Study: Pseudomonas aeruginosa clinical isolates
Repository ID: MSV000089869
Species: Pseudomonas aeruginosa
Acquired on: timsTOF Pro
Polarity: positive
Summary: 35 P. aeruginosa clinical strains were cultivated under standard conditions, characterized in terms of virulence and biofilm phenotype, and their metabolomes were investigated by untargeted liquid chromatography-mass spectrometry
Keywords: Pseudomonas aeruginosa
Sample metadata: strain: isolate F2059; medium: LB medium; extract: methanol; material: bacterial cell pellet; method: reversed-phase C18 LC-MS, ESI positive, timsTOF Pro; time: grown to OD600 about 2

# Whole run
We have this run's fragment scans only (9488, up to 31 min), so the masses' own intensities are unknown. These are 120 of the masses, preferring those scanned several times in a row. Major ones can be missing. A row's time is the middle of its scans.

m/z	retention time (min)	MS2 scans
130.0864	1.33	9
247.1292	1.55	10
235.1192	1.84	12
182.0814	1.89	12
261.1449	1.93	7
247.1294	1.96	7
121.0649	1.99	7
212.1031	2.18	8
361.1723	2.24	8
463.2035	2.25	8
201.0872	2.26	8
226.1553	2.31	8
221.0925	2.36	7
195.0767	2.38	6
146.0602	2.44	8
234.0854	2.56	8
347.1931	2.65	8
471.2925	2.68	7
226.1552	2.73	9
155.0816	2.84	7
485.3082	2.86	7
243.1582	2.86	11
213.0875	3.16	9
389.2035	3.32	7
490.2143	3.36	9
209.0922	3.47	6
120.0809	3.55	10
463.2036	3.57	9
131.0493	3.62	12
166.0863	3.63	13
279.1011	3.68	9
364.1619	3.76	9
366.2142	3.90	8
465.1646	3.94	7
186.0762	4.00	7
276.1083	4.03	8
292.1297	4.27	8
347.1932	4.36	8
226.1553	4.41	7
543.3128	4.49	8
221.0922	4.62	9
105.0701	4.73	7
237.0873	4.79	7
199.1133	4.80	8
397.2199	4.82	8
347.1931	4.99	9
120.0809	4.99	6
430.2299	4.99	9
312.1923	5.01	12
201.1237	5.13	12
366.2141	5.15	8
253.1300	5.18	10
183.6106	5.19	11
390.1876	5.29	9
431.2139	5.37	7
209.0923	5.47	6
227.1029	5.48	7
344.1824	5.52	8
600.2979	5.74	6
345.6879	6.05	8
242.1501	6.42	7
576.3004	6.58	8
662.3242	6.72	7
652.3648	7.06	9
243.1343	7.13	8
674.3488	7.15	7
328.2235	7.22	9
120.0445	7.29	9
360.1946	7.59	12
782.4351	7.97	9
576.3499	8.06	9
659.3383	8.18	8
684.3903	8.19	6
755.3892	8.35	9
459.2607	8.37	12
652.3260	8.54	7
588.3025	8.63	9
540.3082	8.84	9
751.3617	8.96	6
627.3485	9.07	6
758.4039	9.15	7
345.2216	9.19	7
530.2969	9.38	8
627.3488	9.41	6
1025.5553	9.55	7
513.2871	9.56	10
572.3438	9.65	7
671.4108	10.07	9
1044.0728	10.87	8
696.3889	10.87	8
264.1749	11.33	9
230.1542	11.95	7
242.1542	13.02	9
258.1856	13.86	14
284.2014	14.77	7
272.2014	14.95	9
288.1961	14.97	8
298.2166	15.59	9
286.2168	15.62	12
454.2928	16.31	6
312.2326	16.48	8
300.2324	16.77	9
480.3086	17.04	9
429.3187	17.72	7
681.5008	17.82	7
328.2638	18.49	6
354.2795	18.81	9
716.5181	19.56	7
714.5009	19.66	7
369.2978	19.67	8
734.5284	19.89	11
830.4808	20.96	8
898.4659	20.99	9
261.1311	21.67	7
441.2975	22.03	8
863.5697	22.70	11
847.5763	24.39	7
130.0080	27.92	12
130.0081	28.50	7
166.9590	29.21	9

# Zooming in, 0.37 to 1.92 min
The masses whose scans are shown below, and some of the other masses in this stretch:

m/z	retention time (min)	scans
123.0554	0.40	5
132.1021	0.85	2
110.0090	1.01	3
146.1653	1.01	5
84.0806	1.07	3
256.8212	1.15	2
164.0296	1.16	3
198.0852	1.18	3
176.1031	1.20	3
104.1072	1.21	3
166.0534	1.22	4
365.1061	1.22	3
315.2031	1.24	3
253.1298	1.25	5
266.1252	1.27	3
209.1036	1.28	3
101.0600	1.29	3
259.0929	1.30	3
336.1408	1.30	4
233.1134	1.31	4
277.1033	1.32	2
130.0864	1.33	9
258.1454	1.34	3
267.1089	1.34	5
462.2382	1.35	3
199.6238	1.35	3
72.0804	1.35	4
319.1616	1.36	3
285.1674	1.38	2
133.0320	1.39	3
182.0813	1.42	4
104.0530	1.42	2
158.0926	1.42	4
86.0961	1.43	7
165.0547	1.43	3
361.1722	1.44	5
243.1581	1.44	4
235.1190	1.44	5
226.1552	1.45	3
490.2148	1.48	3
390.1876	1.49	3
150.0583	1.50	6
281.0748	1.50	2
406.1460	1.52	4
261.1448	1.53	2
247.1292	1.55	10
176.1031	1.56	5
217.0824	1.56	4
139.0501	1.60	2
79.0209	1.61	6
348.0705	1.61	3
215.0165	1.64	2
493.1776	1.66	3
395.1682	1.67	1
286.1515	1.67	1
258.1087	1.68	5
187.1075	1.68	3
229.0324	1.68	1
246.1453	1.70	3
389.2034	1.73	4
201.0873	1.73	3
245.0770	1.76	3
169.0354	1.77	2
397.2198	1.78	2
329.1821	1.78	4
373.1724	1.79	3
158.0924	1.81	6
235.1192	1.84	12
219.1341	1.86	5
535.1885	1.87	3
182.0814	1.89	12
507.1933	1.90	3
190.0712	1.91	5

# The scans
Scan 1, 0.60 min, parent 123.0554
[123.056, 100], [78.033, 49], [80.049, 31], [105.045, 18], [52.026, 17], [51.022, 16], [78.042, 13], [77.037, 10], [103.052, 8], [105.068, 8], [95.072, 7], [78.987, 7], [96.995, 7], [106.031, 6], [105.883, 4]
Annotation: Likely formula C6H6N2O ([M+H]+, ion C6H7N2O+). (p = 0.97).
Candidates for C6H6N2O [M+H]+, with the chance of each:
- Nicotinamide, NC(=O)c1cccnc1: 0.39
- 5-cyanopenta-2,4-dienamide, N#CC=CC=CC(N)=O: 0.08
- Picolinamide, NC(=O)c1ccccn1: 0.06
- something else: 0.47
Peaks:
- 123.056: precursor
- 105.045: C6H5N2+
- 80.049: C5H6N+
- 78.033: C5H4N+
- 51.022: C4H3+

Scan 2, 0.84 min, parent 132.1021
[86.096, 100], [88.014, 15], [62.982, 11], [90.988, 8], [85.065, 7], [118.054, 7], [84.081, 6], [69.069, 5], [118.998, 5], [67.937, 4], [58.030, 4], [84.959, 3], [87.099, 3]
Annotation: Likely formula C6H13NO2 ([M+H]+, ion C6H14NO2+). (p = 0.93). Class: Carboxylic acids and derivatives.
Candidates for C6H13NO2 [M+H]+, with the chance of each:
- Norleucine, CCCCC(N)C(=O)O: 0.19
- Leucine, CC(C)CC(N)C(=O)O: 0.11
- Isoleucine, CCC(C)C(N)C(=O)O: 0.03
- something else: 0.67
Peaks:
- 86.096: C5H12N+
- 85.065: C5H9O+
- 84.081: C5H10N+
- 69.069: C5H9+
- 58.030: C2H4NO+

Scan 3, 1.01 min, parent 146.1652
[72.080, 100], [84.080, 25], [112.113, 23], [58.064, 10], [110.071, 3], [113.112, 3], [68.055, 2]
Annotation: spermidine, C7H19N3, [M+H]+, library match (level 2). SMILES NCCCCNCCCN. (Organic nitrogen compounds / Organonitrogen compounds).
Peaks:
- 72.080: C4H10N+
- 58.064: C3H8N+

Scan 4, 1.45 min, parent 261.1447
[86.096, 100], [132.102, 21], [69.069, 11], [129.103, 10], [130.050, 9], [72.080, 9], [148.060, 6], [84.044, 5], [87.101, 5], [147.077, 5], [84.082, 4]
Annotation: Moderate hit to Leu-Glu, CC(C)CC(N)C(=O)NC(CCC(=O)O)C(=O)O; C11H20N2O5 as [M+H]+. The formula is firmer than the structure. Compound class: Carboxylic acids and derivatives.
Peaks:
- 148.060: C5H10NO4+
- 147.077: C5H11N2O3+
- 130.050: C5H8NO3+
- 129.103: C6H13N2O+
- 86.096: C5H12N+
- 84.082: C5H10N+
- 84.044: C4H6NO+
- 72.080: C4H10N+
- 69.069: C5H9+

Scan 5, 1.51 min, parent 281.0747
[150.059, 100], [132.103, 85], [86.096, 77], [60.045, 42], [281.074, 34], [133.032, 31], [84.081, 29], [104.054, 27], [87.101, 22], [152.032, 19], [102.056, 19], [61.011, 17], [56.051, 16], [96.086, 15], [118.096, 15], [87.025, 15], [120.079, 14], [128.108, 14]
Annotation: Ion formula probably C10H14N2NaO6+. This ion alone may not settle the call.

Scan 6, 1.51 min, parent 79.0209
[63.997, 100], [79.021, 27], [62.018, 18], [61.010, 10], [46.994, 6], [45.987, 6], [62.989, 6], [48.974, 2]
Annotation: [M+H]+ of C2H6OS, probably Dimethyl sulfoxide, C[S+](C)[O-]. (p = 0.78).
Candidates for C2H6OS [M+H]+, with the chance of each:
- Dimethyl sulfoxide, C[S+](C)[O-]: 0.78
- something else: 0.22
Peaks:
- 79.021: precursor
- 61.010: C2H5S+
- 46.994: CH3S+

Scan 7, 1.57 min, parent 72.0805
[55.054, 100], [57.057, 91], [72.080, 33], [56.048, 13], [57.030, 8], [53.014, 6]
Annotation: Composition C4H10N+; not identified further. May be an in-source fragment. (p = 0.92).
Peaks:
- 55.054: C4H7+

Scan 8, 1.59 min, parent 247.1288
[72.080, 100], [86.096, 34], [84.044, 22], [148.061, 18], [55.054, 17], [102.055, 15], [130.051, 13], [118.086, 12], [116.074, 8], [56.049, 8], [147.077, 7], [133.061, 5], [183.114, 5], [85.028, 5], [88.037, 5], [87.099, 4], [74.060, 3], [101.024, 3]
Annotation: [M+H]+ of C10H18N2O5; a weak lead is Val-Glu, CC(C)C(N)C(=O)NC(CCC(=O)O)C(=O)O or something close to it. (p = 0.70). Class: Carboxylic acids and derivatives.
Peaks:
- 148.061: C5H10NO4+
- 147.077: C5H11N2O3+
- 133.061: C4H9N2O3+
- 130.051: C5H8NO3+
- 118.086: C5H12NO2+
- 102.055: C4H8NO2+
- 86.096: C5H12N+
- 84.044: C4H6NO+
- 72.080: C4H10N+
- 56.049: C3H6N+
- 55.054: C4H7+

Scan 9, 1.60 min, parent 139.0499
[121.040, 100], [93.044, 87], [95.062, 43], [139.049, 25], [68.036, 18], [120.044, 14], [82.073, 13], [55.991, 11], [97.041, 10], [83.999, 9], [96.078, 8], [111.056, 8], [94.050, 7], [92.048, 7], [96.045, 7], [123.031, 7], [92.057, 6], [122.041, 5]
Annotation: Likely formula C6H6N2O2 ([M+H]+, ion C6H7N2O2+). A better scan would help confirm this. (p = 0.87).
Candidates for C6H6N2O2 [M+H]+, with the chance of each:
- Urocanic acid, O=C(O)C=Cc1cnc[nH]1: 0.31
- 2-aminonicotinic acid, Nc1ncccc1C(=O)O: 0.04
- 4-aminonicotinic acid, Nc1ccncc1C(=O)O: 0.03
- something else: 0.62
Peaks:
- 139.049: precursor
- 121.040: C6H5N2O+
- 111.056: C5H7N2O+
- 96.045: C5H6NO+
- 93.044: C5H5N2+

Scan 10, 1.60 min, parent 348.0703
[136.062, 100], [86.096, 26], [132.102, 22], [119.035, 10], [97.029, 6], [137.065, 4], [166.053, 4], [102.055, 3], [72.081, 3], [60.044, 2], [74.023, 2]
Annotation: [M+H]+ of C10H14N5O7P; probably adenosine 5'-monophosphate, Nc1ncnc2c1ncn2C1OC(COP(=O)(O)O)C(O)C1O or a near isomer. (p = 0.86). Class: Purine nucleotides.
Candidates for C10H14N5O7P [M+H]+, with the chance of each:
- adenosine 5'-monophosphate, Nc1ncnc2c1ncn2C1OC(COP(=O)(O)O)C(O)C1O: 0.27
- 2'-Adenylic acid, Nc1ncnc2c1ncn2C1OC(CO)C(O)C1OP(=O)(O)O: 0.10
- 3'-AMP, Nc1ncnc2c1ncn2C1OC(CO)C(OP(=O)(O)O)C1O: 0.04
- Alpha-adenosine monophosphate, Nc1ncnc2ncn(C3OC(COP(=O)(O)O)C(O)C3O)c12: 0.03
- something else: 0.56
Peaks:
- 136.062: C5H6N5+
- 119.035: C5H3N4+
- 97.029: C5H5O2+
- 86.096: C5H12N+

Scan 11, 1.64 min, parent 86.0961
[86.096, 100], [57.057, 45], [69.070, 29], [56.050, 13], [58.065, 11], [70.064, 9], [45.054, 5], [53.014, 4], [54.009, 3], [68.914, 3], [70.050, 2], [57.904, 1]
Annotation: Likely formula C5H11N ([M+H]+, ion C5H12N+). (p = 0.90).
Candidates for C5H11N [M+H]+, with the chance of each:
- pentan-2-imine, CCCC(C)=N: 0.06
- 2-methylbutan-1-imine, CCC(C)C=N: 0.06
- something else: 0.88
Peaks:
- 86.096: precursor
- 70.064: C4H8N+
- 69.070: C5H9+
- 58.065: C3H8N+
- 56.050: C3H6N+

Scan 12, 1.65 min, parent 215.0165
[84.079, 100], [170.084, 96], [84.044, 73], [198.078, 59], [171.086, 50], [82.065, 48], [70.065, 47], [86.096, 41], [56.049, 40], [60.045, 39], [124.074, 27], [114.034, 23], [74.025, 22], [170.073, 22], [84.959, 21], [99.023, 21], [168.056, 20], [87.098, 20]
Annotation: Formula: undetermined. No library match.

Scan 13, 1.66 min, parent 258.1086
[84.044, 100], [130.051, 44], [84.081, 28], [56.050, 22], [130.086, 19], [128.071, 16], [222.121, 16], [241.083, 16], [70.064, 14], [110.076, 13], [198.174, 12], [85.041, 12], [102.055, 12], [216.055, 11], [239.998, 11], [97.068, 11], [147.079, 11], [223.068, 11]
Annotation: Composition C10H16N3O5+; not identified further. (p = 0.96). Class: Carboxylic acids and derivatives.
Peaks:
- 147.079: C8H9N3+•
- 130.086: C6H12NO2+
- 130.051: C5H8NO3+
- 128.071: C6H10NO2+
- 102.055: C4H8NO2+
- 84.081: C5H10N+
- 84.044: C4H6NO+
- 56.050: C3H6N+

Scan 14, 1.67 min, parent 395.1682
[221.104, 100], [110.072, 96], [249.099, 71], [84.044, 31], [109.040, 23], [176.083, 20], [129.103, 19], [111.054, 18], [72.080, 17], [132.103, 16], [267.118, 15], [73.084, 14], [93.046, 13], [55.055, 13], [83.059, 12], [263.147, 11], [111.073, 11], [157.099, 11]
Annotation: Ion formula probably C16H23N6O6+. (p = 0.61).
Peaks:
- 263.147: C8H19N6O4+
- 249.099: C11H13N4O3+
- 221.104: C10H13N4O2+
- 176.083: C9H10N3O+
- 132.103: C6H14NO2+
- 110.072: C5H8N3+
- 109.040: C5H5N2O+
- 93.046: C5H5N2+
- 84.044: C4H6NO+
- 55.055: C4H7+

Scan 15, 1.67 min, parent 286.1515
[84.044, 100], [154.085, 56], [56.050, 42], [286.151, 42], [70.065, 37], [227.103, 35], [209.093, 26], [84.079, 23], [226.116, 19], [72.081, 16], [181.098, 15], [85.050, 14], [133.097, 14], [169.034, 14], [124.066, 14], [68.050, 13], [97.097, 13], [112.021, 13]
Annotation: Likely formula C11H19N5O4 ([M+H]+, ion C11H20N5O4+). (p = 0.80). Class: Carboxylic acids and derivatives. A better scan would help confirm this.
Candidates for C11H19N5O4 [M+H]+, with the chance of each:
- cyclo(L-arginyl-glutamyl), N=C(N)NCCCC1NC(=O)C(CCC(=O)O)NC1=O: 0.28
- NC(N)=NCCCC(NC(=O)C1CCC(=O)N1)C(=O)O: 0.08
- something else: 0.64
Peaks:
- 286.151: precursor
- 227.103: C10H15N2O4+
- 209.093: C10H13N2O3+
- 181.098: C9H13N2O2+
- 154.085: C6H10N4O+•
- 133.097: C5H13N2O2+
- 84.044: C4H6NO+
- 72.081: C4H10N+
- 70.065: C4H8N+
- 68.050: C4H6N+
- 56.050: C3H6N+

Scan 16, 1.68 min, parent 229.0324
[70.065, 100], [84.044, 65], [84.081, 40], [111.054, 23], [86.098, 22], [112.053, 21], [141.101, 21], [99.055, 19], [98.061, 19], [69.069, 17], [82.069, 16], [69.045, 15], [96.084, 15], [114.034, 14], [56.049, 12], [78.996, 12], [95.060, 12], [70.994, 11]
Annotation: Formula: undetermined. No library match.

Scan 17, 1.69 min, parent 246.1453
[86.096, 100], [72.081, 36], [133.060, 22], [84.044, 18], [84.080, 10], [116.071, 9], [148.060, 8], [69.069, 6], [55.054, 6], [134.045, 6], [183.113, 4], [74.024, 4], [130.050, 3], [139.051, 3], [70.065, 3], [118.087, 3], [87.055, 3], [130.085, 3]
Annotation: Likely formula C10H19N3O4 ([M+H]+, ion C10H20N3O4+). (p = 0.99). Class: Carboxylic acids and derivatives.
Peaks:
- 183.113: C9H15N2O2+
- 148.060: C5H10NO4+
- 134.045: C4H8NO4+
- 133.060: C4H9N2O3+
- 116.071: C5H10NO2+
- 86.096: C5H12N+
- 84.080: C5H10N+
- 84.044: C4H6NO+
- 72.081: C4H10N+
- 69.069: C5H9+
- 55.054: C4H7+

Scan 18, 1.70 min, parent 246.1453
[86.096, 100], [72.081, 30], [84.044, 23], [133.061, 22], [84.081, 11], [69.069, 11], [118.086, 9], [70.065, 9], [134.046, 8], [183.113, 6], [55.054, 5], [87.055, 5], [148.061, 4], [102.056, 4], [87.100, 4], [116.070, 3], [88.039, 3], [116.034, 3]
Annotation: Likely formula C10H19N3O4 ([M+H]+, ion C10H20N3O4+). (p = 0.99). Class: Carboxylic acids and derivatives.
Peaks:
- 183.113: C9H15N2O2+
- 148.061: C5H10NO4+
- 134.046: C4H8NO4+
- 133.061: C4H9N2O3+
- 118.086: C5H12NO2+
- 102.056: C4H8NO2+
- 87.055: C3H7N2O+
- 86.096: C5H12N+
- 84.081: C5H10N+
- 84.044: C4H6NO+
- 72.081: C4H10N+
- 70.065: C4H8N+
- 69.069: C5H9+
- 55.054: C4H7+

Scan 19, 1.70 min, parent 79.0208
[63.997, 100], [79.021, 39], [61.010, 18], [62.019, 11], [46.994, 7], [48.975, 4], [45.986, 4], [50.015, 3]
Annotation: [M+H]+ of C2H6OS, probably Dimethyl sulfoxide, C[S+](C)[O-]. (p = 0.78).
Candidates for C2H6OS [M+H]+, with the chance of each:
- Dimethyl sulfoxide, C[S+](C)[O-]: 0.78
- something else: 0.22
Peaks:
- 79.021: precursor
- 61.010: C2H5S+
- 48.975: HOS+
- 46.994: CH3S+

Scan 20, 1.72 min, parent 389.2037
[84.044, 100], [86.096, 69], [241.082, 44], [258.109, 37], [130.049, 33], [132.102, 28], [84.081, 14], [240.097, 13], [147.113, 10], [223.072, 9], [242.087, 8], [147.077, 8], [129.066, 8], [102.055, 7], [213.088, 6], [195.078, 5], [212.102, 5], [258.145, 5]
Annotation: Likely formula C16H28N4O7 ([M+H]+, ion C16H29N4O7+). (p = 0.98).
Candidates for C16H28N4O7 [M+H]+, with the chance of each:
- Glu-Gln-Leu, CC(C)CC(NC(=O)C(CCC(N)=O)NC(=O)C(N)CCC(=O)O)C(=O)O: 0.13
- something else: 0.87
Peaks:
- 258.145: C11H20N3O4+
- 258.109: C10H16N3O5+
- 241.082: C10H13N2O5+
- 213.088: C9H13N2O4+
- 212.102: C9H14N3O3+
- 147.113: C6H15N2O2+
- 147.077: C5H11N2O3+
- 132.102: C6H14NO2+
- 130.049: C5H8NO3+
- 129.066: C5H9N2O2+
- 102.055: C4H8NO2+
- 86.096: C5H12N+
- 84.081: C5H10N+
- 84.044: C4H6NO+

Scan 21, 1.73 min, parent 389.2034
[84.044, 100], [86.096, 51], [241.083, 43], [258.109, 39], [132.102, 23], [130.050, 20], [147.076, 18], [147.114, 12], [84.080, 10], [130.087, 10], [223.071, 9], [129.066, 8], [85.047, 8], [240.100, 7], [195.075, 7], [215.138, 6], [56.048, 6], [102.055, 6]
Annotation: Likely formula C16H28N4O7 ([M+H]+, ion C16H29N4O7+). (p = 0.97).
Candidates for C16H28N4O7 [M+H]+, with the chance of each:
- Glu-Gln-Leu, CC(C)CC(NC(=O)C(CCC(N)=O)NC(=O)C(N)CCC(=O)O)C(=O)O: 0.13
- something else: 0.87
Peaks:
- 258.109: C10H16N3O5+
- 241.083: C10H13N2O5+
- 215.138: C10H19N2O3+
- 147.076: C5H11N2O3+
- 132.102: C6H14NO2+
- 130.087: C6H12NO2+
- 130.050: C5H8NO3+
- 129.066: C5H9N2O2+
- 102.055: C4H8NO2+
- 86.096: C5H12N+
- 84.080: C5H10N+
- 84.044: C4H6NO+

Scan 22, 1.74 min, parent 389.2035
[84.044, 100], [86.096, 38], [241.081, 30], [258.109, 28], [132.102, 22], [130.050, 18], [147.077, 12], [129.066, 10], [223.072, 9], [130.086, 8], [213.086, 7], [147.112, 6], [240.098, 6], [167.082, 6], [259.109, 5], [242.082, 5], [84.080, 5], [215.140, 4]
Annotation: Likely formula C16H28N4O7 ([M+H]+, ion C16H29N4O7+). (p = 0.98).
Candidates for C16H28N4O7 [M+H]+, with the chance of each:
- Glu-Gln-Leu, CC(C)CC(NC(=O)C(CCC(N)=O)NC(=O)C(N)CCC(=O)O)C(=O)O: 0.13
- something else: 0.87
Peaks:
- 258.109: C10H16N3O5+
- 241.081: C10H13N2O5+
- 240.098: C10H14N3O4+
- 167.082: C8H11N2O2+
- 147.112: C6H15N2O2+
- 147.077: C5H11N2O3+
- 132.102: C6H14NO2+
- 130.086: C6H12NO2+
- 130.050: C5H8NO3+
- 129.066: C5H9N2O2+
- 86.096: C5H12N+
- 84.080: C5H10N+
- 84.044: C4H6NO+

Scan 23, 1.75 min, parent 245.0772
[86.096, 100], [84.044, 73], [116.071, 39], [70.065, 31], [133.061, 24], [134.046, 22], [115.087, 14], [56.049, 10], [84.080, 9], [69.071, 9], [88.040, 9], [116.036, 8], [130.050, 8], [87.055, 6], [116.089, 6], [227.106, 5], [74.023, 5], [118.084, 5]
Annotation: Composition C9H13N2O6+; not identified further. (p = 1.00).
Peaks:
- 134.046: C4H8NO4+
- 133.061: C4H9N2O3+
- 130.050: C5H8NO3+
- 116.071: C5H10NO2+
- 115.087: C5H11N2O+
- 88.040: C3H6NO2+
- 87.055: C3H7N2O+
- 84.080: C5H10N+
- 84.044: C4H6NO+
- 70.065: C4H8N+
- 69.071: C5H9+
- 56.049: C3H6N+

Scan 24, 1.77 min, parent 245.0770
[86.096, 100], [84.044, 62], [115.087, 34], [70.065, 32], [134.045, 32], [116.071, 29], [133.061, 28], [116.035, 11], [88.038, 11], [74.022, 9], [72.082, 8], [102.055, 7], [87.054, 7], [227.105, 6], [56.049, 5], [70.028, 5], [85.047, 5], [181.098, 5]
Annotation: Composition C9H13N2O6+; not identified further. (p = 1.00).
Peaks:
- 134.045: C4H8NO4+
- 133.061: C4H9N2O3+
- 116.071: C5H10NO2+
- 116.035: C4H6NO3+
- 115.087: C5H11N2O+
- 102.055: C4H8NO2+
- 88.038: C3H6NO2+
- 84.044: C4H6NO+
- 72.082: C4H10N+
- 70.065: C4H8N+
- 70.028: C3H4NO+

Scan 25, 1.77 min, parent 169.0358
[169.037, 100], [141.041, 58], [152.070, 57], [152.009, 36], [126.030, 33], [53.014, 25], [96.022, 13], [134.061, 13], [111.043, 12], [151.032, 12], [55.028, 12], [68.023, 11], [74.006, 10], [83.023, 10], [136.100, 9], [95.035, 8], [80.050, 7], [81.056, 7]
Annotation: [M+H]+ of C5H4N4O3; probably Uric acid, O=c1[nH]c(=O)c2[nH]c(O)nc2[nH]1 or a near isomer. (p = 0.86).
Candidates for C5H4N4O3 [M+H]+, with the chance of each:
- Uric acid, O=c1[nH]c(=O)c2[nH]c(O)nc2[nH]1: 0.47
- 2,4-dihydro-1H-pyrazolo[4,3-d]pyrimidine-3,5,7-trione, O=c1[nH]c(=O)c2[nH][nH]c(=O)c2[nH]1: 0.03
- something else: 0.50
Peaks:
- 169.037: precursor
- 141.041: C4H5N4O2+
- 126.030: C4H4N3O2+
- 111.043: C4H5N3O+•
- 53.014: C2HN2+

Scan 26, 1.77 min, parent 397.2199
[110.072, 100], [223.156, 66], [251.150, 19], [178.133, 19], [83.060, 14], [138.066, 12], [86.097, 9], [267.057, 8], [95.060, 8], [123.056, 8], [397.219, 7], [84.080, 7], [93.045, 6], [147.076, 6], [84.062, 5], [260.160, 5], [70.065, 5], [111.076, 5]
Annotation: [M+H]+ of C17H28N6O5; a weak lead is CCC(C)C(NC(=O)C(N)Cc1cnc[nH]1)C(=O)NC(CCC(N)=O)C(=O)O or something close to it. (p = 0.52). Class: Polypeptides.
Candidates for C17H28N6O5 [M+H]+, with the chance of each:
- CCC(C)C(NC(=O)C(N)Cc1cnc[nH]1)C(=O)NC(CCC(N)=O)C(=O)O: 0.18
- CC(C)CC(NC(=O)C(N)Cc1cnc[nH]1)C(=O)NC(CCC(N)=O)C(=O)O: 0.10
- something else: 0.72
Peaks:
- 397.219: precursor
- 260.160: C11H22N3O4+
- 251.150: C12H19N4O2+
- 223.156: C11H19N4O+
- 178.133: C10H16N3+
- 147.076: C5H11N2O3+
- 138.066: C6H8N3O+
- 123.056: C6H7N2O+
- 110.072: C5H8N3+
- 95.060: C5H7N2+
- 93.045: C5H5N2+
- 86.097: C5H12N+
- 84.080: C5H10N+
- 83.060: C4H7N2+
- 70.065: C4H8N+

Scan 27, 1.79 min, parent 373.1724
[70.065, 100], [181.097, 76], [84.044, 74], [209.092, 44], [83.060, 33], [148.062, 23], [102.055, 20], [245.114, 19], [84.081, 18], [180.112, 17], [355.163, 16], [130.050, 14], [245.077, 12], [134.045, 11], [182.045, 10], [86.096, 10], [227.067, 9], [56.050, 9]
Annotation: [M+H]+ of C15H24N4O7; a weak lead is Gln-Pro-Glu, NC(=O)CCC(N)C(=O)N1CCCC1C(=O)NC(CCC(=O)O)C(=O)O or something close to it. (p = 0.51).
Candidates for C15H24N4O7 [M+H]+, with the chance of each:
- Gln-Pro-Glu, NC(=O)CCC(N)C(=O)N1CCCC1C(=O)NC(CCC(=O)O)C(=O)O: 0.37
- something else: 0.63
Peaks:
- 355.163: C15H23N4O6+
- 245.114: C10H17N2O5+
- 245.077: C9H13N2O6+
- 227.067: C9H11N2O5+
- 209.092: C10H13N2O3+
- 182.045: C8H8NO4+
- 181.097: C9H13N2O2+
- 148.062: C8H8N2O+•
- 134.045: C4H8NO4+
- 130.050: C5H8NO3+
- 102.055: C4H8NO2+
- 86.096: C5H12N+
- 84.081: C5H10N+
- 84.044: C4H6NO+
- 83.060: C4H7N2+
- 70.065: C4H8N+
- 56.050: C3H6N+

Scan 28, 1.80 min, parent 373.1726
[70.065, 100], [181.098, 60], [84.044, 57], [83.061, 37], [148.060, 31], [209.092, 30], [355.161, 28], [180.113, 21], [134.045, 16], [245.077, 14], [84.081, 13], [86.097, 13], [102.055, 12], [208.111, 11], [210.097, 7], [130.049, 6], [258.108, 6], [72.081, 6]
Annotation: [M+H]+ of C15H24N4O7; a weak lead is Gln-Pro-Glu, NC(=O)CCC(N)C(=O)N1CCCC1C(=O)NC(CCC(=O)O)C(=O)O or something close to it. (p = 0.51).
Candidates for C15H24N4O7 [M+H]+, with the chance of each:
- Gln-Pro-Glu, NC(=O)CCC(N)C(=O)N1CCCC1C(=O)NC(CCC(=O)O)C(=O)O: 0.37
- something else: 0.63
Peaks:
- 355.161: C15H23N4O6+
- 258.108: C10H16N3O5+
- 245.077: C9H13N2O6+
- 209.092: C10H13N2O3+
- 181.098: C9H13N2O2+
- 180.113: C9H14N3O+
- 148.060: C5H10NO4+
- 134.045: C4H8NO4+
- 130.049: C5H8NO3+
- 102.055: C4H8NO2+
- 86.097: C5H12N+
- 84.081: C5H10N+
- 84.044: C4H6NO+
- 83.061: C4H7N2+
- 72.081: C4H10N+
- 70.065: C4H8N+

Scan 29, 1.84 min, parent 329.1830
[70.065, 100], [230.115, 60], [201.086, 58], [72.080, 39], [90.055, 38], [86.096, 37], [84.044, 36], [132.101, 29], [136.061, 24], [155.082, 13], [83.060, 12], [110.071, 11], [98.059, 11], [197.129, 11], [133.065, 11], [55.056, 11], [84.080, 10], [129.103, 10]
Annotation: [M+H]+ of C14H24N4O5; a weak lead is Val-Pro-Asn, CC(C)C(N)C(=O)N1CCCC1C(=O)NC(CC(N)=O)C(=O)O or something close to it. (p = 0.51).
Candidates for C14H24N4O5 [M+H]+, with the chance of each:
- Val-Pro-Asn, CC(C)C(N)C(=O)N1CCCC1C(=O)NC(CC(N)=O)C(=O)O: 0.31
- something else: 0.69
Peaks:
- 230.115: C9H16N3O4+
- 197.129: C10H17N2O2+
- 155.082: C7H11N2O2+
- 136.061: C4H10NO4+
- 133.065: C9H9O+
- 129.103: C6H13N2O+
- 110.071: C5H8N3+
- 90.055: C3H8NO2+
- 86.096: C5H12N+
- 83.060: C4H7N2+
- 72.080: C4H10N+
- 70.065: C4H8N+

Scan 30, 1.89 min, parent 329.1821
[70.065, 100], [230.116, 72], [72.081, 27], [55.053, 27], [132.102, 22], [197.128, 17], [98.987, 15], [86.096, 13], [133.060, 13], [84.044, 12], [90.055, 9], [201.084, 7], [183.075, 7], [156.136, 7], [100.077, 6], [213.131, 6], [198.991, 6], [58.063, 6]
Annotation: Likely formula C14H24N4O5 ([M+H]+, ion C14H25N4O5+). (p = 0.81).
Candidates for C14H24N4O5 [M+H]+, with the chance of each:
- CC(C)C(N)C(=O)N1CCCC1C(=O)NCC(=O)NCC(=O)O: 0.20
- Val-Pro-Asn, CC(C)C(N)C(=O)N1CCCC1C(=O)NC(CC(N)=O)C(=O)O: 0.12
- CC(C)C(N)C(=O)NCC(=O)N1CCCC1C(=O)NCC(=O)O: 0.06
- something else: 0.62
Peaks:
- 197.128: C10H17N2O2+
- 133.060: C4H9N2O3+
- 132.102: C6H14NO2+
- 100.077: C5H10NO+
- 90.055: C3H8NO2+
- 86.096: C5H12N+
- 84.044: C4H6NO+
- 72.081: C4H10N+
- 70.065: C4H8N+
- 55.053: C4H7+

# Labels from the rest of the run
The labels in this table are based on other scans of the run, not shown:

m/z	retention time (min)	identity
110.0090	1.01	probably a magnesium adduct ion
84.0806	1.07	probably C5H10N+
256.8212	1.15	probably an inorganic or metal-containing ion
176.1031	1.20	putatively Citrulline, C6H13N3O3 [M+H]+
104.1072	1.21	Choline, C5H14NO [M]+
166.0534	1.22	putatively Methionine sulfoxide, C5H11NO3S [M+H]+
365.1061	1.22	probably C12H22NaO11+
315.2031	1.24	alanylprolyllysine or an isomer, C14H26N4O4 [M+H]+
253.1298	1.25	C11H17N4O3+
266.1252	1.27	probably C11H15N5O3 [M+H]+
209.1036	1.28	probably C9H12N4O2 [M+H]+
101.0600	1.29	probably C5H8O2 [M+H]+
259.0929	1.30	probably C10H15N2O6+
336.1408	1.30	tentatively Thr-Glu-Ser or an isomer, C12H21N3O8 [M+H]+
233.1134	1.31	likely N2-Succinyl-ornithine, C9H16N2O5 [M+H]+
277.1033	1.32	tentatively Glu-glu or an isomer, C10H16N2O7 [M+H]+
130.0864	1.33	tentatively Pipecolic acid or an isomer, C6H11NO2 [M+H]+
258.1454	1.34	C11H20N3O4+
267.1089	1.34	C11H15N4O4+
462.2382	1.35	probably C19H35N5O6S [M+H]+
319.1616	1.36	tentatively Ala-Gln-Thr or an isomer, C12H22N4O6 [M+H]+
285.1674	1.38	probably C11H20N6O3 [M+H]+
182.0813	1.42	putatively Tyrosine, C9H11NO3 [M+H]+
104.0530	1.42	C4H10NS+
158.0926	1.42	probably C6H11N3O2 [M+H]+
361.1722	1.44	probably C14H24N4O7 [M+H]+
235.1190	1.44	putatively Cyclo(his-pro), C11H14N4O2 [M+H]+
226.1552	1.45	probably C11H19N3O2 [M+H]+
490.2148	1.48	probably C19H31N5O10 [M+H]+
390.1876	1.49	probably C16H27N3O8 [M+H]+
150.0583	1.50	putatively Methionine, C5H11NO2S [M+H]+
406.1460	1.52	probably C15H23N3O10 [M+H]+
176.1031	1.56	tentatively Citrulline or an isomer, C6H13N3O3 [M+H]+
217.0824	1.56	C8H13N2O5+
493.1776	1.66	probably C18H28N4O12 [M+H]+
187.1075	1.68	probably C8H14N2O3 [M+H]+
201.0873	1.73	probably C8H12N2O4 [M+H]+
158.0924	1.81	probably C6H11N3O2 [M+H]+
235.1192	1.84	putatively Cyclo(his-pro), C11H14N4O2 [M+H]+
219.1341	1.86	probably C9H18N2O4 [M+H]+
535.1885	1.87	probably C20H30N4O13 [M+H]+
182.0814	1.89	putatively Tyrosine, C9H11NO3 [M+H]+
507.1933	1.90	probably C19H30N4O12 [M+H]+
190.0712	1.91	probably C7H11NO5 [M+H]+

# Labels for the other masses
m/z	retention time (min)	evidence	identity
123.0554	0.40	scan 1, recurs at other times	probably C6H6N2O [M+H]+ (perhaps background, or a peak's tail)
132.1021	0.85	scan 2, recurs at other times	probably C6H13NO2 [M+H]+ (perhaps background, or a peak's tail)
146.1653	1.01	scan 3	putatively spermidine, C7H19N3 [M+H]+
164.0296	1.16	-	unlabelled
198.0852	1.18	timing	probably [M+Na]+ of the molecule that gives 176.1031 (putatively Citrulline)
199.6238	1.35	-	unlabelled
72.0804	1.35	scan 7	C4H10N+
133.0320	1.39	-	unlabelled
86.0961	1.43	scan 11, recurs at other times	probably C5H11N [M+H]+ (perhaps background, or a peak's tail)
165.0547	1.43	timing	probably [M+H-NH3]+ of the molecule that gives 182.0813 (putatively Tyrosine)
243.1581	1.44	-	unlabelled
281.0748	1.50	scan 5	tentatively C10H14N2NaO6+
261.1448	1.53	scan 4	tentatively Leu-Glu or an isomer, C11H20N2O5 [M+H]+
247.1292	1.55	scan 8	tentatively Val-Glu or an isomer, C10H18N2O5 [M+H]+
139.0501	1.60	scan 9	probably C6H6N2O2 [M+H]+
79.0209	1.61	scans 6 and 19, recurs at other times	likely Dimethyl sulfoxide, C2H6OS [M+H]+, usually a lab contaminant (perhaps background, or a peak's tail)
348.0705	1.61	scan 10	likely adenosine 5'-monophosphate or an isomer, C10H14N5O7P [M+H]+
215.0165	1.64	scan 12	unlabelled
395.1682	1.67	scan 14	tentatively C16H23N6O6+
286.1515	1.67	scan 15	probably C11H19N5O4 [M+H]+
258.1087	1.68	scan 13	C10H16N3O5+
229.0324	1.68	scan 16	unlabelled
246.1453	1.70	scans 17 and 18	probably C10H19N3O4 [M+H]+
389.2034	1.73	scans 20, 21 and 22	probably C16H28N4O7 [M+H]+
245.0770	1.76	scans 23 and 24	C9H13N2O6+
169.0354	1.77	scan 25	likely Uric acid or an isomer, C5H4N4O3 [M+H]+
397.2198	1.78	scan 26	tentatively CCC(C)C(NC(=O)C(N)Cc1cnc[nH]1)C(=O)NC(CCC(N)=O)C(=O)O or an isomer, C17H28N6O5 [M+H]+
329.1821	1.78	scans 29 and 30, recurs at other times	tentatively Val-Pro-Asn or an isomer, C14H24N4O5 [M+H]+ (perhaps background, or a peak's tail)
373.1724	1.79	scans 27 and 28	tentatively Gln-Pro-Glu or an isomer, C15H24N4O7 [M+H]+

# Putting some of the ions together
- At 1.20 min, 2 masses probably come from one molecule, putatively Citrulline (C6H13N3O3): 176.1031 [M+H]+ and 198.0852 [M+Na]+.
- At 1.42 min, 2 masses probably come from one molecule, putatively Tyrosine (C9H11NO3): 182.0813 [M+H]+ and 165.0547 [M+H-NH3]+.